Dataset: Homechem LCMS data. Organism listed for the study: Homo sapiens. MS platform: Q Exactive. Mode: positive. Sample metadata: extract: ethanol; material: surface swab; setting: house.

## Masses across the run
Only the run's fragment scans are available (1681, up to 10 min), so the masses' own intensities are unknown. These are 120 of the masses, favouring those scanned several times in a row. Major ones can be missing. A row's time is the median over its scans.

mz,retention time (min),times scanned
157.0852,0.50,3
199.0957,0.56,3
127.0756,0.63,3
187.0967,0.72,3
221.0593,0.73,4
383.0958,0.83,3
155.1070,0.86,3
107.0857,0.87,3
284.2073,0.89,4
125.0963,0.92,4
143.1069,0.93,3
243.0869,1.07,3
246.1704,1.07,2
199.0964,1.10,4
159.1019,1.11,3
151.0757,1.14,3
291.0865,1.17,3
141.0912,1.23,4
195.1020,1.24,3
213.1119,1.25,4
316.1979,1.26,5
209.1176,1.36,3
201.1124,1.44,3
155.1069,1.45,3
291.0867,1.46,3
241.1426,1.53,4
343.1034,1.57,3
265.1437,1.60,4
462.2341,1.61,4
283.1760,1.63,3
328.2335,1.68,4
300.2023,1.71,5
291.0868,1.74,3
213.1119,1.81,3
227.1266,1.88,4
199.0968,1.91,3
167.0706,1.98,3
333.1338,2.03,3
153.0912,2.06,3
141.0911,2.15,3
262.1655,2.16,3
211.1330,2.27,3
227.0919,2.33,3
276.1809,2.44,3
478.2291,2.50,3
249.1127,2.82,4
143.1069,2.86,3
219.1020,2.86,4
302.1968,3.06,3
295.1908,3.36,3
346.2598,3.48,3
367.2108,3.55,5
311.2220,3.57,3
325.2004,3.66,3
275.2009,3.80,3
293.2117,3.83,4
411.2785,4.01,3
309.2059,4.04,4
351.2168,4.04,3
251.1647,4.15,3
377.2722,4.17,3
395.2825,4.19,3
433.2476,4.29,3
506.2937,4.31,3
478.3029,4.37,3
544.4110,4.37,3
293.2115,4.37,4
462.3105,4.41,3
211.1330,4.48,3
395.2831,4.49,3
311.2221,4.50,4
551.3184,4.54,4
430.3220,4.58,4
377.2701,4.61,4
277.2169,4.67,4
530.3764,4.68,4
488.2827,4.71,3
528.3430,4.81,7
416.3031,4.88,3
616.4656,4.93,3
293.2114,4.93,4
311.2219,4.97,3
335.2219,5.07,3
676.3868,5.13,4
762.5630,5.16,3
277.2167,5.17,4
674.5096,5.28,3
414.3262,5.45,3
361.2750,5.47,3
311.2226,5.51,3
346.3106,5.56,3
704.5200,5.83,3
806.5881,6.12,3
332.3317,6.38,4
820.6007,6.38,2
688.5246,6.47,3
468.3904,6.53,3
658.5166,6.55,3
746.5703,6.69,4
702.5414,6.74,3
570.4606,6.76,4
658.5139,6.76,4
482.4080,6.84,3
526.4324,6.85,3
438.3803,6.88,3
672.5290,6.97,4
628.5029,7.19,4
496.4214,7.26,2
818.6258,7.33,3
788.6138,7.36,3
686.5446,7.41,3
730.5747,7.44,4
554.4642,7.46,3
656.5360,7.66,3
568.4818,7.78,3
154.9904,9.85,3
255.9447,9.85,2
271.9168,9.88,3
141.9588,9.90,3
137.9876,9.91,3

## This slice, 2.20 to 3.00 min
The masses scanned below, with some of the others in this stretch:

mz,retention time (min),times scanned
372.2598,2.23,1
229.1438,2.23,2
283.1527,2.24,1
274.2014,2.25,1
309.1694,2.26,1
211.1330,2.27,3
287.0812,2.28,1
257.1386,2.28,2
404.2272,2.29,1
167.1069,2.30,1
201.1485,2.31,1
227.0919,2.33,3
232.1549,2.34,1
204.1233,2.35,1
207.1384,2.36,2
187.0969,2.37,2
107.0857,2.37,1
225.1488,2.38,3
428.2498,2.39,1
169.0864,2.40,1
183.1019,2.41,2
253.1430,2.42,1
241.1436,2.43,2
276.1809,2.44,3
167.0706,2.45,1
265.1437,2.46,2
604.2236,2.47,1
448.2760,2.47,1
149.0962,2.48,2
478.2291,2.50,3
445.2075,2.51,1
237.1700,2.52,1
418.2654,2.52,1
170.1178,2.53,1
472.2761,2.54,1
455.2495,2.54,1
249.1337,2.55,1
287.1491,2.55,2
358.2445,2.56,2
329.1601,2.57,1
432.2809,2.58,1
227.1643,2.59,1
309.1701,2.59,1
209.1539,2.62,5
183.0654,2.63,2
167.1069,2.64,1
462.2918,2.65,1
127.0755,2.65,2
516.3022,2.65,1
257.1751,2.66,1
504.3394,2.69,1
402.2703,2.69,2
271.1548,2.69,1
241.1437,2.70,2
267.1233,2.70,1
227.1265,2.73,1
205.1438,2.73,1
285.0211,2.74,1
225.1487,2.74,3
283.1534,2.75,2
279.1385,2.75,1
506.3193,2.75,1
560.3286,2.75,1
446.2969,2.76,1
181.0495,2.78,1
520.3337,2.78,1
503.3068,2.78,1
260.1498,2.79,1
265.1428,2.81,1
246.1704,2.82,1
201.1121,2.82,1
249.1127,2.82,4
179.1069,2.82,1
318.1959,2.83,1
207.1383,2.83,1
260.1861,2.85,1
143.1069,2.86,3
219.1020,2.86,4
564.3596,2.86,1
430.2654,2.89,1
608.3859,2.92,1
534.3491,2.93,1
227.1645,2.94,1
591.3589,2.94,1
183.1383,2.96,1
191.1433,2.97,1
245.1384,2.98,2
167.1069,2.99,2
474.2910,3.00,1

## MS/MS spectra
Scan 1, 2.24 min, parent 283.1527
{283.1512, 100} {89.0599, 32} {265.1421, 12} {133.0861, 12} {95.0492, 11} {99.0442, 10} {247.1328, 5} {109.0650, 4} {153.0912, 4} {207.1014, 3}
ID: Ion C13H24NaO5+, likely [M+Na]+ of C13H24O5; structure open. A better scan would help confirm this.
Fragment ions:
89.0599 = C4H9O2+
95.0492 = C6H7O+
99.0442 = C5H7O2+
109.0650 = C7H9O+
133.0861 = C6H13O3+
153.0912 = C9H13O2+
265.1421 = C13H22NaO4+
283.1512 = precursor

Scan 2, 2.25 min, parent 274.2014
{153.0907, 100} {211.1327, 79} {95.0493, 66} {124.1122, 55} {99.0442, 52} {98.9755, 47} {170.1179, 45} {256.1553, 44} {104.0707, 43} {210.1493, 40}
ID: Ion C14H28NO4+, likely [M+H]+ of C14H27NO4; structure open. A better scan would help confirm this.
Fragment ions:
95.0493 = C6H7O+
99.0442 = C5H7O2+
104.0707 = C4H10NO2+
124.1122 = C8H14N+
170.1179 = C9H16NO2+
210.1493 = C12H20NO2+
211.1327 = C12H19O3+

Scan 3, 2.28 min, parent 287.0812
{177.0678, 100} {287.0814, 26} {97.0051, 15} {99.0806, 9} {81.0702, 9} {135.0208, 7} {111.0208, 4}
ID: Likely CCC1(COP(C)(=O)OC)COP(C)(=O)OC1 (C9H20O6P2, [M+H]+).
Structure candidates for C9H20O6P2 [M+H]+, most likely first:
CCC1(COP(C)(=O)OC)COP(C)(=O)OC1, p=78%
something else, p=22%
Fragment ions:
81.0702 = C6H9+
97.0051 = CH6O3P+
99.0806 = C6H11O+
111.0208 = C2H8O3P+
135.0208 = C4H8O3P+
177.0678 = C7H14O3P+
287.0814 = precursor

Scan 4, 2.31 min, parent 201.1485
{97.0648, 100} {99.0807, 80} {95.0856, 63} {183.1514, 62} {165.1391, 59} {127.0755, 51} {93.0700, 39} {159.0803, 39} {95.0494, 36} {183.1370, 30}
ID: Ion C11H21O3+, likely [M+H]+ of C11H20O3; structure open.
Fragment ions:
93.0700 = C7H9+
95.0494 = C6H7O+
95.0856 = C7H11+
97.0648 = C6H9O+
99.0807 = C6H11O+
127.0755 = C7H11O2+

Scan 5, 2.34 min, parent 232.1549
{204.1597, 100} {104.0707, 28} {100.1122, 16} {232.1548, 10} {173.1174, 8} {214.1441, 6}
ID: Composition C11H22NO4+; not identified further.
Fragment ions:
100.1122 = C6H14N+
104.0707 = C4H10NO2+
173.1174 = C9H17O3+
204.1597 = C10H22NO3+
214.1441 = C11H20NO3+
232.1548 = precursor

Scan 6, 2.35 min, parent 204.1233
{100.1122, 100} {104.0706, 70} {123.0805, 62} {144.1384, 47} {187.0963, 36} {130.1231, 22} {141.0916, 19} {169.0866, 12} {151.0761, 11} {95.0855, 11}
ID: Composition C9H18NO4+; not identified further.
Fragment ions:
95.0855 = C7H11+
123.0805 = C8H11O+
141.0916 = C8H13O2+
151.0761 = C9H11O2+
169.0866 = C9H13O3+
187.0963 = C9H15O4+

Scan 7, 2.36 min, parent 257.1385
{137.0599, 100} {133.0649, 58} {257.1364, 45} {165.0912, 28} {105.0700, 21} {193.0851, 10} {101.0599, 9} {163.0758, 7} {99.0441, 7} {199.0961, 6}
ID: Ion C13H21O5+, likely [M+H]+ of C13H20O5; structure open.
Structure candidates for C13H20O5 [M+H]+, most likely first:
2-[4-(3-Hydroxypropyl)-2-methoxyphenoxy]-1,3-propanediol, COc1cc(CCCO)ccc1OC(CO)CO, p=17%
something else, p=83%
Fragment ions:
99.0441 = C5H7O2+
101.0599 = C5H9O2+
105.0700 = C8H9+
133.0649 = C9H9O+
137.0599 = C8H9O2+
163.0758 = C10H11O2+
165.0912 = C10H13O2+
199.0961 = C10H15O4+
257.1364 = precursor

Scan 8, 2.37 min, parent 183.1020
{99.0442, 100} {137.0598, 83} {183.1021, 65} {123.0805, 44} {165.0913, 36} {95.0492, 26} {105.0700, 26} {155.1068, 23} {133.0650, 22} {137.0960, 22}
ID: Composition C10H15O3+; not identified further.
Fragment ions:
95.0492 = C6H7O+
99.0442 = C5H7O2+
105.0700 = C8H9+
123.0805 = C8H11O+
133.0650 = C9H9O+
137.0598 = C8H9O2+
137.0960 = C9H13O+
155.1068 = C9H15O2+
165.0913 = C10H13O2+
183.1021 = precursor

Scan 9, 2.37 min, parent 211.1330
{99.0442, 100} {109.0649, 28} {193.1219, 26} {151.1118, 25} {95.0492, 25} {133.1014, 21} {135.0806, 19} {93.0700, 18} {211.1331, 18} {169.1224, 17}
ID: Composition C12H19O3+; not identified further.
Fragment ions:
93.0700 = C7H9+
95.0492 = C6H7O+
99.0442 = C5H7O2+
109.0649 = C7H9O+
133.1014 = C10H13+
135.0806 = C9H11O+
151.1118 = C10H15O+
169.1224 = C10H17O2+
193.1219 = C12H17O2+
211.1331 = precursor

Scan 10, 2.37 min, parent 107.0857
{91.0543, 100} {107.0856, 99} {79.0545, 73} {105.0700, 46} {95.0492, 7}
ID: Composition C8H11+; not identified further.
Fragment ions:
79.0545 = C6H7+
91.0543 = C7H7+
107.0856 = precursor

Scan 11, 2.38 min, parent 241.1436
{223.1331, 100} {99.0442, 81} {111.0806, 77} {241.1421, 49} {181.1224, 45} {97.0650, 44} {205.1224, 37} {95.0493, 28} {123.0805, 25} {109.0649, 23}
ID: Composition C13H21O4+; not identified further.
Fragment ions:
95.0493 = C6H7O+
97.0650 = C6H9O+
99.0442 = C5H7O2+
109.0649 = C7H9O+
111.0806 = C7H11O+
123.0805 = C8H11O+
181.1224 = C11H17O2+
205.1224 = C13H17O2+
223.1331 = C13H19O3+
241.1421 = precursor

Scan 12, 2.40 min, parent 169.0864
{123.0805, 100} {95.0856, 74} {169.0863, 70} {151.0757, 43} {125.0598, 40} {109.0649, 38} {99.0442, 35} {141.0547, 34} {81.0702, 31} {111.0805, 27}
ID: Composition C9H13O3+; not identified further.
Fragment ions:
81.0702 = C6H9+
95.0856 = C7H11+
99.0442 = C5H7O2+
109.0649 = C7H9O+
111.0805 = C7H11O+
123.0805 = C8H11O+
125.0598 = C7H9O2+
141.0547 = C7H9O3+
151.0757 = C9H11O2+
169.0863 = precursor

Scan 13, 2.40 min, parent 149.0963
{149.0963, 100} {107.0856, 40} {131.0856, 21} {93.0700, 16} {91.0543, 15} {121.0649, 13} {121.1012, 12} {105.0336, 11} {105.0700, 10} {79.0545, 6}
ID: Composition C10H13O+; not identified further.
Fragment ions:
79.0545 = C6H7+
91.0543 = C7H7+
93.0700 = C7H9+
105.0336 = C7H5O+
105.0700 = C8H9+
107.0856 = C8H11+
121.0649 = C8H9O+
121.1012 = C9H13+
131.0856 = C10H11+
149.0963 = precursor

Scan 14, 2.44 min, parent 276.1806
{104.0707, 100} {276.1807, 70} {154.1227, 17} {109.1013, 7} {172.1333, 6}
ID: Tentative composition C13H26NO5+.
Fragment ions:
104.0707 = C4H10NO2+
109.1013 = C8H13+
154.1227 = C9H16NO+
172.1333 = C9H18NO2+
276.1807 = precursor

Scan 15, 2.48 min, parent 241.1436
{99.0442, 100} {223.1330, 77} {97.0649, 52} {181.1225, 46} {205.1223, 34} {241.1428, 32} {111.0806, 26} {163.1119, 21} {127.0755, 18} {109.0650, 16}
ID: Composition C13H21O4+; not identified further.
Fragment ions:
97.0649 = C6H9O+
99.0442 = C5H7O2+
109.0650 = C7H9O+
111.0806 = C7H11O+
127.0755 = C7H11O2+
163.1119 = C11H15O+
181.1225 = C11H17O2+
205.1223 = C13H17O2+
223.1330 = C13H19O3+
241.1428 = precursor

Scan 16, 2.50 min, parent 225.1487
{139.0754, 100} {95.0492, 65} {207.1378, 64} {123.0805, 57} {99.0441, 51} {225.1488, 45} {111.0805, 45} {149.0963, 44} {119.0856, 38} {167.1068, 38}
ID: Ion C13H21O3+, likely [M+H]+ of C13H20O3; structure open.
Fragment ions:
95.0492 = C6H7O+
99.0441 = C5H7O2+
111.0805 = C7H11O+
119.0856 = C9H11+
123.0805 = C8H11O+
139.0754 = C8H11O2+
149.0963 = C10H13O+
167.1068 = C10H15O2+
207.1378 = C13H19O2+
225.1488 = precursor

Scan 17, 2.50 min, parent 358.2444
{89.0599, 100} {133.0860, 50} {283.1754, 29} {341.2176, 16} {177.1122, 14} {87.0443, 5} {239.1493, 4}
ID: Ion C15H36NO8+, likely [M+NH4]+ of C15H32O8; structure open.
Fragment ions:
87.0443 = C4H7O2+
89.0599 = C4H9O2+
133.0860 = C6H13O3+
177.1122 = C8H17O4+
239.1493 = C10H23O6+
283.1754 = C12H27O7+
341.2176 = C15H33O8+

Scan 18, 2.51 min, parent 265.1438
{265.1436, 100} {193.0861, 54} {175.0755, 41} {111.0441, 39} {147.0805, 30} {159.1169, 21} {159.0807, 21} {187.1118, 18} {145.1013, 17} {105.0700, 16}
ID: Composition C15H21O4+; not identified further.
Fragment ions:
105.0700 = C8H9+
111.0441 = C6H7O2+
145.1013 = C11H13+
147.0805 = C10H11O+
159.0807 = C11H11O+
159.1169 = C12H15+
175.0755 = C11H11O2+
187.1118 = C13H15O+
193.0861 = C11H13O3+
265.1436 = precursor

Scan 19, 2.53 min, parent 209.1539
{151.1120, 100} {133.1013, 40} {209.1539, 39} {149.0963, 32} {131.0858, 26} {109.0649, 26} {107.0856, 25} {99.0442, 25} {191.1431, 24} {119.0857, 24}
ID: Composition C13H21O2+; not identified further.
Fragment ions:
99.0442 = C5H7O2+
107.0856 = C8H11+
109.0649 = C7H9O+
119.0857 = C9H11+
131.0858 = C10H11+
133.1013 = C10H13+
149.0963 = C10H13O+
151.1120 = C10H15O+
191.1431 = C13H19O+
209.1539 = precursor

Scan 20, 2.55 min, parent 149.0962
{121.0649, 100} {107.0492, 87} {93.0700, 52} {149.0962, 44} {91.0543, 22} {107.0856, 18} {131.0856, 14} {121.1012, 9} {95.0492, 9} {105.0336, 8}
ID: Composition C10H13O+; not identified further.
Fragment ions:
91.0543 = C7H7+
93.0700 = C7H9+
95.0492 = C6H7O+
105.0336 = C7H5O+
107.0492 = C7H7O+
107.0856 = C8H11+
121.0649 = C8H9O+
121.1012 = C9H13+
131.0856 = C10H11+
149.0962 = precursor

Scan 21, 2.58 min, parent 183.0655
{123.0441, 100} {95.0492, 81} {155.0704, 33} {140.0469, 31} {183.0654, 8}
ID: Level 2: Syringaldehyde | C9H10O4 | [M+H]+ | COc1cc(C=O)cc(OC)c1O.
Fragment ions:
95.0492 = C6H7O+
123.0441 = C7H7O2+
140.0469 = C7H8O3+•
155.0704 = C8H11O3+
183.0654 = precursor

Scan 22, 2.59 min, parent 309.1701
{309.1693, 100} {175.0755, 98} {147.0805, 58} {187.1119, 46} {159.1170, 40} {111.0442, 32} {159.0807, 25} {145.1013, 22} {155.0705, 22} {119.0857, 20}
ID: Ion C17H25O5+, likely [M+H]+ of C17H24O5; structure open.
Fragment ions:
111.0442 = C6H7O2+
119.0857 = C9H11+
145.1013 = C11H13+
147.0805 = C10H11O+
155.0705 = C8H11O3+
159.0807 = C11H11O+
159.1170 = C12H15+
175.0755 = C11H11O2+
187.1119 = C13H15O+
309.1693 = precursor

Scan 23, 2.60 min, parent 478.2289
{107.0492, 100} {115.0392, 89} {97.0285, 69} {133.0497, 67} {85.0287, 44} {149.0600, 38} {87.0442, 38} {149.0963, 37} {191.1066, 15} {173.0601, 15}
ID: Level 2: C21H32O11 | [M+NH4]+ | OC1C(OCC2OC(OC(C)CCc3ccc(O)cc3)C(O)C(O)C2O)OCC1(O)CO No standard was run, so an isomer is possible.
Fragment ions:
85.0287 = C4H5O2+
87.0442 = C4H7O2+
97.0285 = C5H5O2+
107.0492 = C7H7O+
115.0392 = C5H7O3+
133.0497 = C5H9O4+
149.0600 = C9H9O2+
149.0963 = C10H13O+
173.0601 = C11H9O2+
191.1066 = C12H15O2+

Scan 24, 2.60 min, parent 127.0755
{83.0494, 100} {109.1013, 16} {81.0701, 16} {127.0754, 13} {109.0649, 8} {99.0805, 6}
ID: Composition C7H11O2+; not identified further.
Fragment ions:
81.0701 = C6H9+
83.0494 = C5H7O+
99.0805 = C6H11O+
109.0649 = C7H9O+
127.0754 = precursor

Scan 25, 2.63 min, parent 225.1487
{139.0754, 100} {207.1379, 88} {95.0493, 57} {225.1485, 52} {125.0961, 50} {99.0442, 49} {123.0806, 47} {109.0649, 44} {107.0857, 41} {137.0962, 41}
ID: Ion C13H21O3+, likely [M+H]+ of C13H20O3; structure open.
Fragment ions:
95.0493 = C6H7O+
99.0442 = C5H7O2+
107.0857 = C8H11+
109.0649 = C7H9O+
123.0806 = C8H11O+
125.0961 = C8H13O+
137.0962 = C9H13O+
139.0754 = C8H11O2+
207.1379 = C13H19O2+
225.1485 = precursor

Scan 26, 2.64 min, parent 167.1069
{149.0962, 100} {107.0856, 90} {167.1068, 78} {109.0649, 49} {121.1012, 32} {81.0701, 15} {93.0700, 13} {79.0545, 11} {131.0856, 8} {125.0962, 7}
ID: Composition C10H15O2+; not identified further.
Fragment ions:
79.0545 = C6H7+
81.0701 = C6H9+
93.0700 = C7H9+
107.0856 = C8H11+
109.0649 = C7H9O+
121.1012 = C9H13+
125.0962 = C8H13O+
131.0856 = C10H11+
149.0962 = C10H13O+
167.1068 = precursor

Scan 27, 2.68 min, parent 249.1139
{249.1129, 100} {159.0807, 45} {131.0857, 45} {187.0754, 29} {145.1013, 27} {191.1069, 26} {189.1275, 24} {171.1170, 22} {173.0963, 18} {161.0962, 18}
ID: Composition C14H17O4+; not identified further.
Fragment ions:
131.0857 = C10H11+
145.1013 = C11H13+
159.0807 = C11H11O+
161.0962 = C11H13O+
171.1170 = C13H15+
173.0963 = C12H13O+
187.0754 = C12H11O2+
191.1069 = C12H15O2+
249.1129 = precursor

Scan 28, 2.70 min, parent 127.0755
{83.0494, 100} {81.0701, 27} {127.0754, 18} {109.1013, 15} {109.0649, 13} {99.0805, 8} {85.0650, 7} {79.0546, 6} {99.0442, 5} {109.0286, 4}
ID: Composition C7H11O2+; not identified further.
Fragment ions:
79.0546 = C6H7+
81.0701 = C6H9+
83.0494 = C5H7O+
85.0650 = C5H9O+
99.0442 = C5H7O2+
99.0805 = C6H11O+
109.0649 = C7H9O+
127.0754 = precursor

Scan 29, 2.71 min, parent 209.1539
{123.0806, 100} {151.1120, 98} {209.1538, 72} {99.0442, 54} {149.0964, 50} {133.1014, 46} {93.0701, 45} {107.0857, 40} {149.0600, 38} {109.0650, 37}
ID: Composition C13H21O2+; not identified further.
Fragment ions:
93.0701 = C7H9+
99.0442 = C5H7O2+
107.0857 = C8H11+
109.0650 = C7H9O+
123.0806 = C8H11O+
133.1014 = C10H13+
149.0964 = C10H13O+
151.1120 = C10H15O+
209.1538 = precursor

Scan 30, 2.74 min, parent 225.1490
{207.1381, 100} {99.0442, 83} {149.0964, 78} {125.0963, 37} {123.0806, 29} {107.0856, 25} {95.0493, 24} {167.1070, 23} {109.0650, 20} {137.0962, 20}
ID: Ion C13H21O3+, likely [M+H]+ of C13H20O3; structure open.
Fragment ions:
95.0493 = C6H7O+
99.0442 = C5H7O2+
107.0856 = C8H11+
109.0650 = C7H9O+
123.0806 = C8H11O+
125.0963 = C8H13O+
137.0962 = C9H13O+
149.0964 = C10H13O+
167.1070 = C10H15O2+
207.1381 = C13H19O2+

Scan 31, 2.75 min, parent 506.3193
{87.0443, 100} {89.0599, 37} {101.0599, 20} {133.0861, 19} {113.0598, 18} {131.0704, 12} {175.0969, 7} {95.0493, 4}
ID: Tentative composition C21H48NO12+. Likely class: Organooxygen compounds.
Structure candidates for C21H44O12 [M+NH4]+, most likely first:
OCCOCCOCC(COCCOCCO)(COCCOCCO)COCCOCCO, p=10%
COC(O)COCCOCCOCCOCCOCCOCCOCCOCCOCCO, p=5%
something else, p=85%
Fragment ions:
87.0443 = C4H7O2+
89.0599 = C4H9O2+
95.0493 = C6H7O+
101.0599 = C5H9O2+
113.0598 = C6H9O2+
131.0704 = C6H11O3+
133.0861 = C6H13O3+
175.0969 = C8H15O4+

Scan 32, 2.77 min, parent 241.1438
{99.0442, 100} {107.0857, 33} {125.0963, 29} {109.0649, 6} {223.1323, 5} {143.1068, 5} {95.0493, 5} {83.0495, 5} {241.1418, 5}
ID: Ion C13H21O4+, likely [M+H]+ of C13H20O4; structure open.
Fragment ions:
83.0495 = C5H7O+
95.0493 = C6H7O+
99.0442 = C5H7O2+
107.0857 = C8H11+
109.0649 = C7H9O+
125.0963 = C8H13O+
143.1068 = C8H15O2+
223.1323 = C13H19O3+
241.1418 = precursor

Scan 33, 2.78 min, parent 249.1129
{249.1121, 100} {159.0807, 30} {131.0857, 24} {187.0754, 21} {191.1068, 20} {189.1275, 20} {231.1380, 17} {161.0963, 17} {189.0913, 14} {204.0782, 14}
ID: Composition C14H17O4+; not identified further.
Fragment ions:
131.0857 = C10H11+
159.0807 = C11H11O+
161.0963 = C11H13O+
187.0754 = C12H11O2+
189.0913 = C12H13O2+
191.1068 = C12H15O2+
204.0782 = C12H12O3+•
249.1121 = precursor

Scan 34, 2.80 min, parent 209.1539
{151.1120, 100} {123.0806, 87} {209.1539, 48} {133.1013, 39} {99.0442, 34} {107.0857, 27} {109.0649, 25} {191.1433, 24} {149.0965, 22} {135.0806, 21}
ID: Composition C13H21O2+; not identified further.
Fragment ions:
99.0442 = C5H7O2+
107.0857 = C8H11+
109.0649 = C7H9O+
123.0806 = C8H11O+
133.1013 = C10H13+
135.0806 = C9H11O+
149.0965 = C10H13O+
151.1120 = C10H15O+
191.1433 = C13H19O+
209.1539 = precursor

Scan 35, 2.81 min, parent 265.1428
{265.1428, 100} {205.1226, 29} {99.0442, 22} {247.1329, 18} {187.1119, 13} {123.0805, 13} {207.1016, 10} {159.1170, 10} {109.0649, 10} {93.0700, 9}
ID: Composition C15H21O4+; not identified further.
Fragment ions:
93.0700 = C7H9+
99.0442 = C5H7O2+
109.0649 = C7H9O+
123.0805 = C8H11O+
159.1170 = C12H15+
187.1119 = C13H15O+
205.1226 = C13H17O2+
207.1016 = C12H15O3+
247.1329 = C15H19O3+
265.1428 = precursor

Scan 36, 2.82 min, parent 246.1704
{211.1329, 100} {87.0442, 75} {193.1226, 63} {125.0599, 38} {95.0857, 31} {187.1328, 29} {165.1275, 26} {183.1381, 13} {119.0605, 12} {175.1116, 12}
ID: Composition C12H24NO4+; not identified further.
Fragment ions:
87.0442 = C4H7O2+
95.0857 = C7H11+
125.0599 = C7H9O2+
165.1275 = C11H17O+
175.1116 = C12H15O+
183.1381 = C11H19O2+
187.1328 = C10H19O3+
193.1226 = C12H17O2+
211.1329 = C12H19O3+

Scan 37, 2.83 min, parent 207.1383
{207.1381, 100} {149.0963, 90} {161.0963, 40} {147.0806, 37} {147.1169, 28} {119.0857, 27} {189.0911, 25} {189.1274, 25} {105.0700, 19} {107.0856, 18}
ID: Composition C13H19O2+; not identified further.
Fragment ions:
105.0700 = C8H9+
107.0856 = C8H11+
119.0857 = C9H11+
147.0806 = C10H11O+
147.1169 = C11H15+
149.0963 = C10H13O+
161.0963 = C11H13O+
189.1274 = C13H17O+
207.1381 = precursor

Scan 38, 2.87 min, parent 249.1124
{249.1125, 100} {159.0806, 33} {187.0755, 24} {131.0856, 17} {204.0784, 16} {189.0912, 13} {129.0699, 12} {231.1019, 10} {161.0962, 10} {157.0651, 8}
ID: Composition C14H17O4+; not identified further.
Fragment ions:
129.0699 = C10H9+
131.0856 = C10H11+
157.0651 = C11H9O+
159.0806 = C11H11O+
161.0962 = C11H13O+
187.0755 = C12H11O2+
189.0912 = C12H13O2+
204.0784 = C12H12O3+•
231.1019 = C14H15O3+
249.1125 = precursor

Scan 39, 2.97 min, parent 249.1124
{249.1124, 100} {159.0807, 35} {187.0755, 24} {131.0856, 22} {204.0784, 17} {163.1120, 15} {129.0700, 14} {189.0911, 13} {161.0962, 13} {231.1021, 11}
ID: Composition C14H17O4+; not identified further.
Fragment ions:
129.0700 = C10H9+
131.0856 = C10H11+
159.0807 = C11H11O+
161.0962 = C11H13O+
163.1120 = C11H15O+
187.0755 = C12H11O2+
189.0911 = C12H13O2+
204.0784 = C12H12O3+•
231.1021 = C14H15O3+
249.1124 = precursor

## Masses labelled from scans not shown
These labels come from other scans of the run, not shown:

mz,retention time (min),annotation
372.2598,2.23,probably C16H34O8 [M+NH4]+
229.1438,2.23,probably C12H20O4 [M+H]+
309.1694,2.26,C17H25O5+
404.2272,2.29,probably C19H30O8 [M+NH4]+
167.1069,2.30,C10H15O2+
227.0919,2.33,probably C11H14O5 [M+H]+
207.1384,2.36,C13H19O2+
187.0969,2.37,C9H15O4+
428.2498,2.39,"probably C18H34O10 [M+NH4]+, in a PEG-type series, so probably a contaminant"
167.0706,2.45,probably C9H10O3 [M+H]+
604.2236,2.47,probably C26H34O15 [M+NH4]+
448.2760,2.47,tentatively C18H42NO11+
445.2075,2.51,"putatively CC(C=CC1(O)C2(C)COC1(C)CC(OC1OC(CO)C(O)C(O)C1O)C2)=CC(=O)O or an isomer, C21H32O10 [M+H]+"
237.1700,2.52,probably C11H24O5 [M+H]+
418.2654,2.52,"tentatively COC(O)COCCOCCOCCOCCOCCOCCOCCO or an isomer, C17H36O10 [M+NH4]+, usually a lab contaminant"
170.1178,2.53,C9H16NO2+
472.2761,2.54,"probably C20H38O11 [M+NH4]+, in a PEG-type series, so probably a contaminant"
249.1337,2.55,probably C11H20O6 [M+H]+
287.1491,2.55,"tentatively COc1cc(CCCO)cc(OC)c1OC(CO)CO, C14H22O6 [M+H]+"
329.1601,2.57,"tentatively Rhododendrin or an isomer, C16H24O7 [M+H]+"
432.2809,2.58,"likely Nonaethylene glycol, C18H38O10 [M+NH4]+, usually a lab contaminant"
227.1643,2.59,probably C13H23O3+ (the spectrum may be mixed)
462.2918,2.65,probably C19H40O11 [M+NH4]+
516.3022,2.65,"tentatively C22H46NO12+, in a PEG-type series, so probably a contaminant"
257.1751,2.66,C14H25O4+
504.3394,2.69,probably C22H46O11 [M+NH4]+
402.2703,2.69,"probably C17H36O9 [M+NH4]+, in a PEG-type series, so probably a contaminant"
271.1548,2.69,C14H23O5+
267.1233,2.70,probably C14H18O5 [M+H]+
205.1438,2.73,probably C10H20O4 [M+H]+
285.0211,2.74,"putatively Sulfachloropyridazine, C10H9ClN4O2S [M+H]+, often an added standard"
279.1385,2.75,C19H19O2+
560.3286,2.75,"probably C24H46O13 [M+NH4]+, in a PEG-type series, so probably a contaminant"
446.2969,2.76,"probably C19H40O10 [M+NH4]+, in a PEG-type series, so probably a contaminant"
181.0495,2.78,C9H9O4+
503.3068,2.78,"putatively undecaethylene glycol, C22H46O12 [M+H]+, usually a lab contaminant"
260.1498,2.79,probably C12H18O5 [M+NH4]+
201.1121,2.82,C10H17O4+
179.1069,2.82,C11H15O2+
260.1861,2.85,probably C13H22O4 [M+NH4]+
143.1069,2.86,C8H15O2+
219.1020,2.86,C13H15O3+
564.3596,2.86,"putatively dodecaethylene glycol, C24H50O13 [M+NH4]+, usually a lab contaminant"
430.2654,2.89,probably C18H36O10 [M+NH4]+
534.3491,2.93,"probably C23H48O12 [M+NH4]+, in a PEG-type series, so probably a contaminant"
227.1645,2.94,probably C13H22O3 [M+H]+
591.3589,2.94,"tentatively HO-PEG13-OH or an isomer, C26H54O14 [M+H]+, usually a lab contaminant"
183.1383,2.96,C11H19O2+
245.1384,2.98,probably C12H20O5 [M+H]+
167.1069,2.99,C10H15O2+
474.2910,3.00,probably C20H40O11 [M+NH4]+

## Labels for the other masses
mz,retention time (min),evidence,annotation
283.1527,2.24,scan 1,probably C13H24O5 [M+Na]+
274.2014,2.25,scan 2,probably C14H27NO4 [M+H]+
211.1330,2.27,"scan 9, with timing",probably [M+H-H2O]+ of the molecule that gives 229.1438 (C12H20O4)
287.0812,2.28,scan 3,"likely CCC1(COP(C)(=O)OC)COP(C)(=O)OC1, C9H20O6P2 [M+H]+, usually a lab contaminant"
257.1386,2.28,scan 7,probably C13H20O5 [M+H]+
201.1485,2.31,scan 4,probably C11H20O3 [M+H]+
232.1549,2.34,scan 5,C11H22NO4+
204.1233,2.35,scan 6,C9H18NO4+
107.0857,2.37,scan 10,C8H11+
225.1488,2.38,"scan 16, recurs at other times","probably C13H20O3 [M+H]+ (perhaps background, or a peak's tail)"
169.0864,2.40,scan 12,C9H13O3+
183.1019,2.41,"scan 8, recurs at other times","C10H15O3+ (perhaps background, or a peak's tail)"
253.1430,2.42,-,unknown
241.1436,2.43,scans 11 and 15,C13H21O4+
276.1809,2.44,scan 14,tentatively C13H26NO5+
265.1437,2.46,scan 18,C15H21O4+
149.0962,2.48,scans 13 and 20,C10H13O+
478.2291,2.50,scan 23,"putatively CC(CCc1ccc(O)cc1)OC1OC(COC2OCC(O)(CO)C2O)C(O)C(O)C1O or an isomer, C21H32O11 [M+NH4]+"
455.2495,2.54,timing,"probably [M+H]+ of the molecule that gives 472.2761 (C20H38O11), in a PEG-type series, so probably a contaminant"
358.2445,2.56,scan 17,"probably C15H32O8 [M+NH4]+, in a PEG-type series, so probably a contaminant"
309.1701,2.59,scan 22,probably C17H24O5 [M+H]+
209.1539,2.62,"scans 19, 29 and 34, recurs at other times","C13H21O2+ (perhaps background, or a peak's tail)"
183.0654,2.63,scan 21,"putatively Syringaldehyde, C9H10O4 [M+H]+"
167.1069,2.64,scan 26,C10H15O2+
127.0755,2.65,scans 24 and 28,C7H11O2+
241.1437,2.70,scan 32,probably C13H20O4 [M+H]+
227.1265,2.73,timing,probably [M+Na]+ of the molecule that gives 205.1438 (C10H20O4)
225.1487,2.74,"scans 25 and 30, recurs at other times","probably C13H20O3 [M+H]+ (perhaps background, or a peak's tail)"
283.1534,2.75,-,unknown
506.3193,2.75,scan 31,tentatively C21H48NO12+
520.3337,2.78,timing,"probably [M+NH4]+ of the molecule that gives 503.3068 (putatively undecaethylene glycol), usually a lab contaminant"
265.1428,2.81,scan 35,C15H21O4+
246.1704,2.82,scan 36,C12H24NO4+
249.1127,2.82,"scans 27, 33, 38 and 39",C14H17O4+
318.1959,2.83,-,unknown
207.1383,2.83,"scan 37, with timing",probably [M+H-2H2O]+ of the molecule that gives 260.1861 (C13H22O4)
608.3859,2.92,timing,"probably [M+NH4]+ of the molecule that gives 591.3589 (tentatively HO-PEG13-OH or an isomer), usually a lab contaminant"
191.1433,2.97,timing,probably [M+H-2H2O]+ of the molecule that gives 227.1645 (C13H22O3)

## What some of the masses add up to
- At 2.23 min, 2 masses probably come from one molecule, C12H20O4: 229.1438 [M+H]+ and 211.1330 [M+H-H2O]+.
- At 2.54 min, 2 masses probably come from one molecule, C20H38O11, in a PEG-type series, so probably a contaminant: 472.2761 [M+NH4]+ and 455.2495 [M+H]+.
- At 2.73 min, 2 masses probably come from one molecule, C10H20O4: 205.1438 [M+H]+ and 227.1265 [M+Na]+.
- At 2.78 min, 2 masses probably come from one molecule, putatively undecaethylene glycol (C22H46O12), usually a lab contaminant: 503.3068 [M+H]+ and 520.3337 [M+NH4]+.
- At 2.85 min, 2 masses probably come from one molecule, C13H22O4: 260.1861 [M+NH4]+ and 207.1383 [M+H-2H2O]+.
- At 2.94 min, 2 masses probably come from one molecule, C13H22O3: 227.1645 [M+H]+ and 191.1433 [M+H-2H2O]+.
- At 2.94 min, 2 masses probably come from one molecule, tentatively HO-PEG13-OH or an isomer (C26H54O14), usually a lab contaminant: 591.3589 [M+H]+ and 608.3859 [M+NH4]+.